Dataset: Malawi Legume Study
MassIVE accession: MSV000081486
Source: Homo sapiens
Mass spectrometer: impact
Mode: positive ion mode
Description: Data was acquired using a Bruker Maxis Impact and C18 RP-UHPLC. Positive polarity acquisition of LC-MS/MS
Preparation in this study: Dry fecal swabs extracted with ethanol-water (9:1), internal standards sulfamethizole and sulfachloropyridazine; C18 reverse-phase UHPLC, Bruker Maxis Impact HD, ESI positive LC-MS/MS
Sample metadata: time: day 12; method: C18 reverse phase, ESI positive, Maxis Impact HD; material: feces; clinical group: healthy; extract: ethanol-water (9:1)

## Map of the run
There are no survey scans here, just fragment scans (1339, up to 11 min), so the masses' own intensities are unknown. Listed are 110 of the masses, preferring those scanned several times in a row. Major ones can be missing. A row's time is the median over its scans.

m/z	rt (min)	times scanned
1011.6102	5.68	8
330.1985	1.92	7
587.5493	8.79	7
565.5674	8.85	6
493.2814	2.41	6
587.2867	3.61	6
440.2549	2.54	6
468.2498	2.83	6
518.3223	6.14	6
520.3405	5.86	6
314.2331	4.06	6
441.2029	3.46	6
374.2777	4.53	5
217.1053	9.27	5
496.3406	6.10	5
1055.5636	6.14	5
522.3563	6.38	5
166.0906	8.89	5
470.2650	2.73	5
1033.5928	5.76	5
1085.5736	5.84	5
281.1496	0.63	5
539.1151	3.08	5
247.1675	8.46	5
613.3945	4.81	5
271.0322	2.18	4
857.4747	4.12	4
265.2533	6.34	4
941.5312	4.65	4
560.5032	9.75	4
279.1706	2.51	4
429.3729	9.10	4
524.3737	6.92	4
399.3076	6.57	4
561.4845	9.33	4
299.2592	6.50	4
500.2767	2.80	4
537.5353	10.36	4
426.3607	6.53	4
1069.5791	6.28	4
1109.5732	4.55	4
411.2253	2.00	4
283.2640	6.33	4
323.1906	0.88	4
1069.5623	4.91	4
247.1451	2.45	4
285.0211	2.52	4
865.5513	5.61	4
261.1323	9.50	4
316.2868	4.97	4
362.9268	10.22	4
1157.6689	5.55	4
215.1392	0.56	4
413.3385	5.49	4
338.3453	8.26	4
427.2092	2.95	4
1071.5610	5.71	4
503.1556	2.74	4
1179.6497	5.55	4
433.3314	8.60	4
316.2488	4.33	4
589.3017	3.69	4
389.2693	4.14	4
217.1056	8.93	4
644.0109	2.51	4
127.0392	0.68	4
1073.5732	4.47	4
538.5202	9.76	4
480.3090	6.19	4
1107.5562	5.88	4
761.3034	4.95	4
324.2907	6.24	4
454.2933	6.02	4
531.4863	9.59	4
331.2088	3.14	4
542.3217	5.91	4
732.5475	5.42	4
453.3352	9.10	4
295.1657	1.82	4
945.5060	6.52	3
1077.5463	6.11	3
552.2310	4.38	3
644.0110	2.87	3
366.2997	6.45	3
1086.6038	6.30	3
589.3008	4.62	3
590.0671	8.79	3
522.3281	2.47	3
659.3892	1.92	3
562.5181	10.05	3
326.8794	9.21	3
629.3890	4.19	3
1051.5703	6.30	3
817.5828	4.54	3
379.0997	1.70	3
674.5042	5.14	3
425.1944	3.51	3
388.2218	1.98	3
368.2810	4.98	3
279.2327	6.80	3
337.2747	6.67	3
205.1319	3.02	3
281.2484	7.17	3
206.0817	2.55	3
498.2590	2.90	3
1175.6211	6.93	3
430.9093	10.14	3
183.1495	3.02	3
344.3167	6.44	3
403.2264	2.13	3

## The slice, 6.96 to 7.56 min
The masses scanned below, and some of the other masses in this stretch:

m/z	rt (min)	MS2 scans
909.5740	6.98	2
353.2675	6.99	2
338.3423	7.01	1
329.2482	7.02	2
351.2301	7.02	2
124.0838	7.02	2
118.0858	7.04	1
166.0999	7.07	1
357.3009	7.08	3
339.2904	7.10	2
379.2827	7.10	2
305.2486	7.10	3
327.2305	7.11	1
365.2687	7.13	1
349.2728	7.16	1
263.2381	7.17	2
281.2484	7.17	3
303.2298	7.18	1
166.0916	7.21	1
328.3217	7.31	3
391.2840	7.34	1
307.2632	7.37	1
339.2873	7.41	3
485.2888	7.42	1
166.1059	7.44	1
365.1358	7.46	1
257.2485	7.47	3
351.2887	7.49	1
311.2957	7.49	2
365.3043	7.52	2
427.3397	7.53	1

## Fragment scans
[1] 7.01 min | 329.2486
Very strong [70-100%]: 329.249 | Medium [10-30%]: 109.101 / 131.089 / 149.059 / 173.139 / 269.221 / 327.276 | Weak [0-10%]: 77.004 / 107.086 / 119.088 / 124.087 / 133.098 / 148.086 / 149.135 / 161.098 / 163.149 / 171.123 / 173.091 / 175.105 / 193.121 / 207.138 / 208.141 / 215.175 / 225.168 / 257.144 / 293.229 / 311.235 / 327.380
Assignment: Best ion formula, uncertain: C22H33O2+.

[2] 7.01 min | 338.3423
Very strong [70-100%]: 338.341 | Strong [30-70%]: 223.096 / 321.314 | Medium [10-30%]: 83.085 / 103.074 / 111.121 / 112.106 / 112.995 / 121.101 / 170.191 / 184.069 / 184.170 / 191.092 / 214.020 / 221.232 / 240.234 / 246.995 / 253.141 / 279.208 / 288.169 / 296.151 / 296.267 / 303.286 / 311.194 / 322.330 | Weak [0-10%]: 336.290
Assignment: Likely formula C22H43NO ([M+H]+, ion C22H44NO+).

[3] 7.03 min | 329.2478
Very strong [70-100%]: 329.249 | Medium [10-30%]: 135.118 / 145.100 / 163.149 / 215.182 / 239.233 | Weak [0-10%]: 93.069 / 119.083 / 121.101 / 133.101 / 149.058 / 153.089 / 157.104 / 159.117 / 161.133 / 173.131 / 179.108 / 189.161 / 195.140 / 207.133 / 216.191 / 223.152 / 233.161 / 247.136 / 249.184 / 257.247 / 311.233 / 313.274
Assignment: Composition C22H33O2+; not identified further.

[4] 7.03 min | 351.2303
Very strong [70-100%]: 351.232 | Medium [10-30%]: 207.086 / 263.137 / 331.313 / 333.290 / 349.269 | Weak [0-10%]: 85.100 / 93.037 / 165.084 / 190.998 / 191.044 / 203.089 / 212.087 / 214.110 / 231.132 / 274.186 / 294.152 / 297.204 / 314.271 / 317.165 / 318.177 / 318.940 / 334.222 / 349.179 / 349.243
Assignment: Composition C22H32NaO2+; not identified further. This ion alone may not settle the call.

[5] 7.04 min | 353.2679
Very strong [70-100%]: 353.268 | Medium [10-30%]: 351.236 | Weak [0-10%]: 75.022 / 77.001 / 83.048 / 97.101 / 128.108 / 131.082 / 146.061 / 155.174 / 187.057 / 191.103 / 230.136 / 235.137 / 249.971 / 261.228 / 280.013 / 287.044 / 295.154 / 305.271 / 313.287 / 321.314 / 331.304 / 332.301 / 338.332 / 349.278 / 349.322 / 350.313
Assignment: Best ion formula, uncertain: C21H37O4+. A better scan would help confirm this.

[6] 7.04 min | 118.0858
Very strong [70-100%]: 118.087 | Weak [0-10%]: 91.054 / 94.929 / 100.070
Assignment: Best ion formula, uncertain: C5H12NO2+.

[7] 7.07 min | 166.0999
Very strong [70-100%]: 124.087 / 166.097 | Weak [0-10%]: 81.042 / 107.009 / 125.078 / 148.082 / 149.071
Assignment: Likely formula C8H11N3O ([M+H]+, ion C8H12N3O+).
Candidates for C8H11N3O [M+H]+, with the chance of each:
- 0.08 CC(=O)Nc1ccc(C)c(N)n1 (in silico)
- 0.08 N-(2,4-diaminophenyl)acetamide, CC(=O)Nc1ccc(N)cc1N
- 0.04 CC(=O)Nc1nc(N)ccc1C (in silico)
- 0.04 CC(=O)Nc1cc(C)cc(N)n1 (in silico)
- 0.76 not listed
Assigned peaks:
- m/z 124.087 C6H10N3+ loss of C2H2O
- m/z 149.071 C8H9N2O+ loss of NH3
- m/z 166.097 precursor

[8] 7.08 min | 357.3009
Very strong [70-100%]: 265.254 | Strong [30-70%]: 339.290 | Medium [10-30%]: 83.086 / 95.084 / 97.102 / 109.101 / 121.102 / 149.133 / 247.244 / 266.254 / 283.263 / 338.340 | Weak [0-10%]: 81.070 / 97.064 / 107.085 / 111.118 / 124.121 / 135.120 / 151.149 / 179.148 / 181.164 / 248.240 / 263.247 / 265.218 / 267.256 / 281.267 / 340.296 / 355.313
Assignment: C21H40O4, [M+H]+: MG 18:1 or an isomer (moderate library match).
Assigned peaks:
- m/z 81.070 C6H9+
- m/z 83.086 C6H11+
- m/z 97.064 C6H9O+
- m/z 97.102 C7H13+
- m/z 107.085 C8H11+
- m/z 109.101 C8H13+
- m/z 111.118 C8H15+
- m/z 121.102 C9H13+
- m/z 149.133 C11H17+
- m/z 151.149 C11H19+
- m/z 265.254 C18H33O+ loss of C3H8O3
- m/z 283.263 C18H35O2+ loss of C3H6O2
- m/z 339.290 C21H39O3+ loss of H2O

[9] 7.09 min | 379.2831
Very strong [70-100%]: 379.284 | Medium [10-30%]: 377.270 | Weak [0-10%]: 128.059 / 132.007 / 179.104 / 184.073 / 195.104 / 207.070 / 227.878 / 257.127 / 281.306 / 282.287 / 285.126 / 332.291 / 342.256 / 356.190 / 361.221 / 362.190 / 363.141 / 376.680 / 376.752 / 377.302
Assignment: Appears at about the same time as scan 8, and together they fit one molecule, C21H40O4, as [M+H]+ there and [M+Na]+ here. Without that clue: Best ion formula, uncertain: C23H39O4+. A better scan would help confirm this.

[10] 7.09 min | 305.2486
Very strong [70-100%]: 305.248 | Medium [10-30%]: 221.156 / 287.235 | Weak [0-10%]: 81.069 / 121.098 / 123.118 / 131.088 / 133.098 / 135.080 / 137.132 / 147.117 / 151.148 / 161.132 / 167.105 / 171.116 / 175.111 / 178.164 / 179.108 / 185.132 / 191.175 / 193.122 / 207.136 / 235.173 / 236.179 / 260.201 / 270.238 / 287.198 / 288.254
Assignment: Composition C20H33O2+; not identified further. A better scan would help confirm this.

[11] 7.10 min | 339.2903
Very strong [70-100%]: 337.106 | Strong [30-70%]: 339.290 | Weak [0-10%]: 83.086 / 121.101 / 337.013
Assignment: Composition C21H39O3+; not identified further. A better scan would help confirm this. Much of the strong signal is not assigned to this ion.

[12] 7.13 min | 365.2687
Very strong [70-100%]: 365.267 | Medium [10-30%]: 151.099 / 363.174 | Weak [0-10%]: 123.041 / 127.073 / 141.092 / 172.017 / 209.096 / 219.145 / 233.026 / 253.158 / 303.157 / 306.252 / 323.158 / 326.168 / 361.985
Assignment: Best ion formula, uncertain: C22H37O4+. A better scan would help confirm this.

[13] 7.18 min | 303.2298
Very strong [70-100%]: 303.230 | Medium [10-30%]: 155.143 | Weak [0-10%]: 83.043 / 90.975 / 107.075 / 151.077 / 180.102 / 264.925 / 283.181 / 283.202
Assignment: Best ion formula, uncertain: C20H31O2+. A better scan would help confirm this.

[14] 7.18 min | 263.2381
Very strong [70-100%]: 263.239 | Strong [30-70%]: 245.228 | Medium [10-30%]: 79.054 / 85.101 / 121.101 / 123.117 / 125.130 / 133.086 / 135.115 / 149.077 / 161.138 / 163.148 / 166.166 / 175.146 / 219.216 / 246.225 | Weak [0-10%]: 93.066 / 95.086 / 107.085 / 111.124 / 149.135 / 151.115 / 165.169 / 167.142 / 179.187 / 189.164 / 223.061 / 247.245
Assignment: Composition C18H31O+; not identified further.

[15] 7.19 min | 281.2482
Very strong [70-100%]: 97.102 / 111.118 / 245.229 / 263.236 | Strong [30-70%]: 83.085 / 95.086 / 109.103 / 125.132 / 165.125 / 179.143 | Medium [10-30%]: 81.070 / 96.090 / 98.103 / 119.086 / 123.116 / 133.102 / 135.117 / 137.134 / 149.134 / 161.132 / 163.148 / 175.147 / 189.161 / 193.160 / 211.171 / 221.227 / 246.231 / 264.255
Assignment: Likely formula C18H32O2 ([M+H]+, ion C18H33O2+). Class: Fatty Acyls.
Assigned peaks:
- m/z 81.070 C6H9+
- m/z 83.085 C6H11+ loss of C12H22O2
- m/z 95.086 C7H11+ loss of C11H22O2
- m/z 97.102 C7H13+ loss of C11H20O2
- m/z 119.086 C9H11+
- m/z 123.116 C9H15+ loss of C9H18O2
- m/z 125.132 C9H17+ loss of C9H16O2
- m/z 133.102 C10H13+
- m/z 135.117 C10H15+ loss of C8H18O2
- m/z 163.148 C12H19+ loss of C6H14O2
- m/z 179.143 C12H19O+ loss of C6H14O
- m/z 221.227 C16H29+ loss of C2H4O2
- m/z 263.236 C18H31O+ loss of H2O

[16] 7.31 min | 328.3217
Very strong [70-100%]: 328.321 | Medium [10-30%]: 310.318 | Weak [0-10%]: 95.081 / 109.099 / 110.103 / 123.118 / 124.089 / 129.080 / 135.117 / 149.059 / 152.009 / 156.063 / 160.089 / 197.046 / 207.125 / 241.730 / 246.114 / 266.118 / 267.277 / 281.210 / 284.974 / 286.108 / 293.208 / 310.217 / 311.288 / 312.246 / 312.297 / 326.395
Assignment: Best ion formula, uncertain: C20H42NO2+.

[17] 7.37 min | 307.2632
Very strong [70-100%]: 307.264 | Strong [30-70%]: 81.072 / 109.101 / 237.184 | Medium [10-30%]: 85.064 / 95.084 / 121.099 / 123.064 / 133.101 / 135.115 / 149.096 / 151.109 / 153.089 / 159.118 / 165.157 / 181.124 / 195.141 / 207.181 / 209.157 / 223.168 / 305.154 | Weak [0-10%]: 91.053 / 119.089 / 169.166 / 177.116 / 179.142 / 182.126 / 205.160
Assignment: Composition C20H35O2+; not identified further.

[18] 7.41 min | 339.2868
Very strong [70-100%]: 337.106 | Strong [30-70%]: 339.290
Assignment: Best ion formula, uncertain: C21H39O3+. A better scan would help confirm this. Much of the strong signal is not assigned to this ion.

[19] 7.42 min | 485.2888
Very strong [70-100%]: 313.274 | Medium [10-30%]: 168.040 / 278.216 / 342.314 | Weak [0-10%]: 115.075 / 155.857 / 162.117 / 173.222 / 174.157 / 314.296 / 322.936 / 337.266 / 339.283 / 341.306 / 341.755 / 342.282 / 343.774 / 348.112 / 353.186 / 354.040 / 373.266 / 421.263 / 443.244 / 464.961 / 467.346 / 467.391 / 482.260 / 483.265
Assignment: Tentatively the lipid LPG 16:0 (C22H45O9P, [M+H]+).
Assigned peaks:
- m/z 115.075 C6H11O2+
- m/z 313.274 C19H37O3+ loss of C3H9O6P
- m/z 341.306 C21H41O3+ loss of CH5O6P
- m/z 353.186 C19H30O4P+

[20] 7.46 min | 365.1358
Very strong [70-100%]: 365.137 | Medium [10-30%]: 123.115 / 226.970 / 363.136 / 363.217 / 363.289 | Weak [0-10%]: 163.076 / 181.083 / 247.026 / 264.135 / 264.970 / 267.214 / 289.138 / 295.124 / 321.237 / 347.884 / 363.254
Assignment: Best ion formula, uncertain: C20H22NaO5+. This ion alone may not settle the call.

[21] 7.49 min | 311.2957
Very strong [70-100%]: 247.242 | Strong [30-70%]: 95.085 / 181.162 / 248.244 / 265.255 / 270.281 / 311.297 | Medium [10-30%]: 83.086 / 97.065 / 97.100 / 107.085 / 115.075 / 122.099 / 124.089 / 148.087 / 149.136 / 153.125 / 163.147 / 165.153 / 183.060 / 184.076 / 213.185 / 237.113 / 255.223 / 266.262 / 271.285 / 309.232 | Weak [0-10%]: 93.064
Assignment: Likely formula C20H38O2 ([M+H]+, ion C20H39O2+).

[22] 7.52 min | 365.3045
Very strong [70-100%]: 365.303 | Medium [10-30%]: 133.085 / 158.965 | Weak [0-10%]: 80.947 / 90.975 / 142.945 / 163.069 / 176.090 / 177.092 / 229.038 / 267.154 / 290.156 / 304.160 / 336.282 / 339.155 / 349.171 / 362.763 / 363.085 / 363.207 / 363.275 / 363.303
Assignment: Best ion formula, uncertain: C23H41O3+. A better scan would help confirm this.

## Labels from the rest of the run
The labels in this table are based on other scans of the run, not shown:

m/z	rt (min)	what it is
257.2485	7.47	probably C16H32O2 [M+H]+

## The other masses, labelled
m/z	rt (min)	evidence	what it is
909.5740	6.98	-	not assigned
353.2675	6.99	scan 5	tentatively C21H37O4+
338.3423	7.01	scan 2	probably C22H43NO [M+H]+
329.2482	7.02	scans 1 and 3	tentatively C22H33O2+
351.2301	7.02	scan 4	probably C22H32NaO2+
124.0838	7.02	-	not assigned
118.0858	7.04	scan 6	tentatively C5H12NO2+
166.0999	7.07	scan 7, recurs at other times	probably C8H11N3O [M+H]+ (perhaps background, or a peak's tail)
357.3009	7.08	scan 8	tentatively MG 18:1 or an isomer, C21H40O4 [M+H]+
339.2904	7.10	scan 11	probably C21H39O3+ (the spectrum may be mixed)
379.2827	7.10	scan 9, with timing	tentatively C23H39O4+, though it may just be [M+Na]+ of the molecule that gives 357.3009 (tentatively MG 18:1 or an isomer)
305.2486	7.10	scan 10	probably C20H33O2+
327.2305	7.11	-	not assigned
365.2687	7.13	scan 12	tentatively C22H37O4+
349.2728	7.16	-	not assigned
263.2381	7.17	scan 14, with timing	probably [M+H-H2O]+ of the molecule that gives 281.2484 (C18H32O2)
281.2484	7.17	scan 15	probably C18H32O2 [M+H]+
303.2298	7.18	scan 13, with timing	tentatively C20H31O2+, though it may just be [M+Na]+ of the molecule that gives 281.2484 (C18H32O2)
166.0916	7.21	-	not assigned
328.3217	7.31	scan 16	tentatively C20H42NO2+
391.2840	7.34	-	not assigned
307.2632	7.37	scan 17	probably C20H35O2+
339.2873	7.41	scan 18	tentatively C21H39O3+ (the spectrum may be mixed)
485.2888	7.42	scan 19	tentatively LPG 16:0, C22H45O9P [M+H]+
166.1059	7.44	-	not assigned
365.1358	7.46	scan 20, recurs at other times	tentatively C20H22NaO5+ (perhaps background, or a peak's tail)
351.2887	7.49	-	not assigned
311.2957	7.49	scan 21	probably C20H38O2 [M+H]+
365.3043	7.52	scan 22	tentatively C23H41O3+
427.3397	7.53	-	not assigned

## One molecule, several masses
- At 7.17 min, 2 masses probably come from one molecule, C18H32O2: 281.2484 [M+H]+ and 263.2381 [M+H-H2O]+.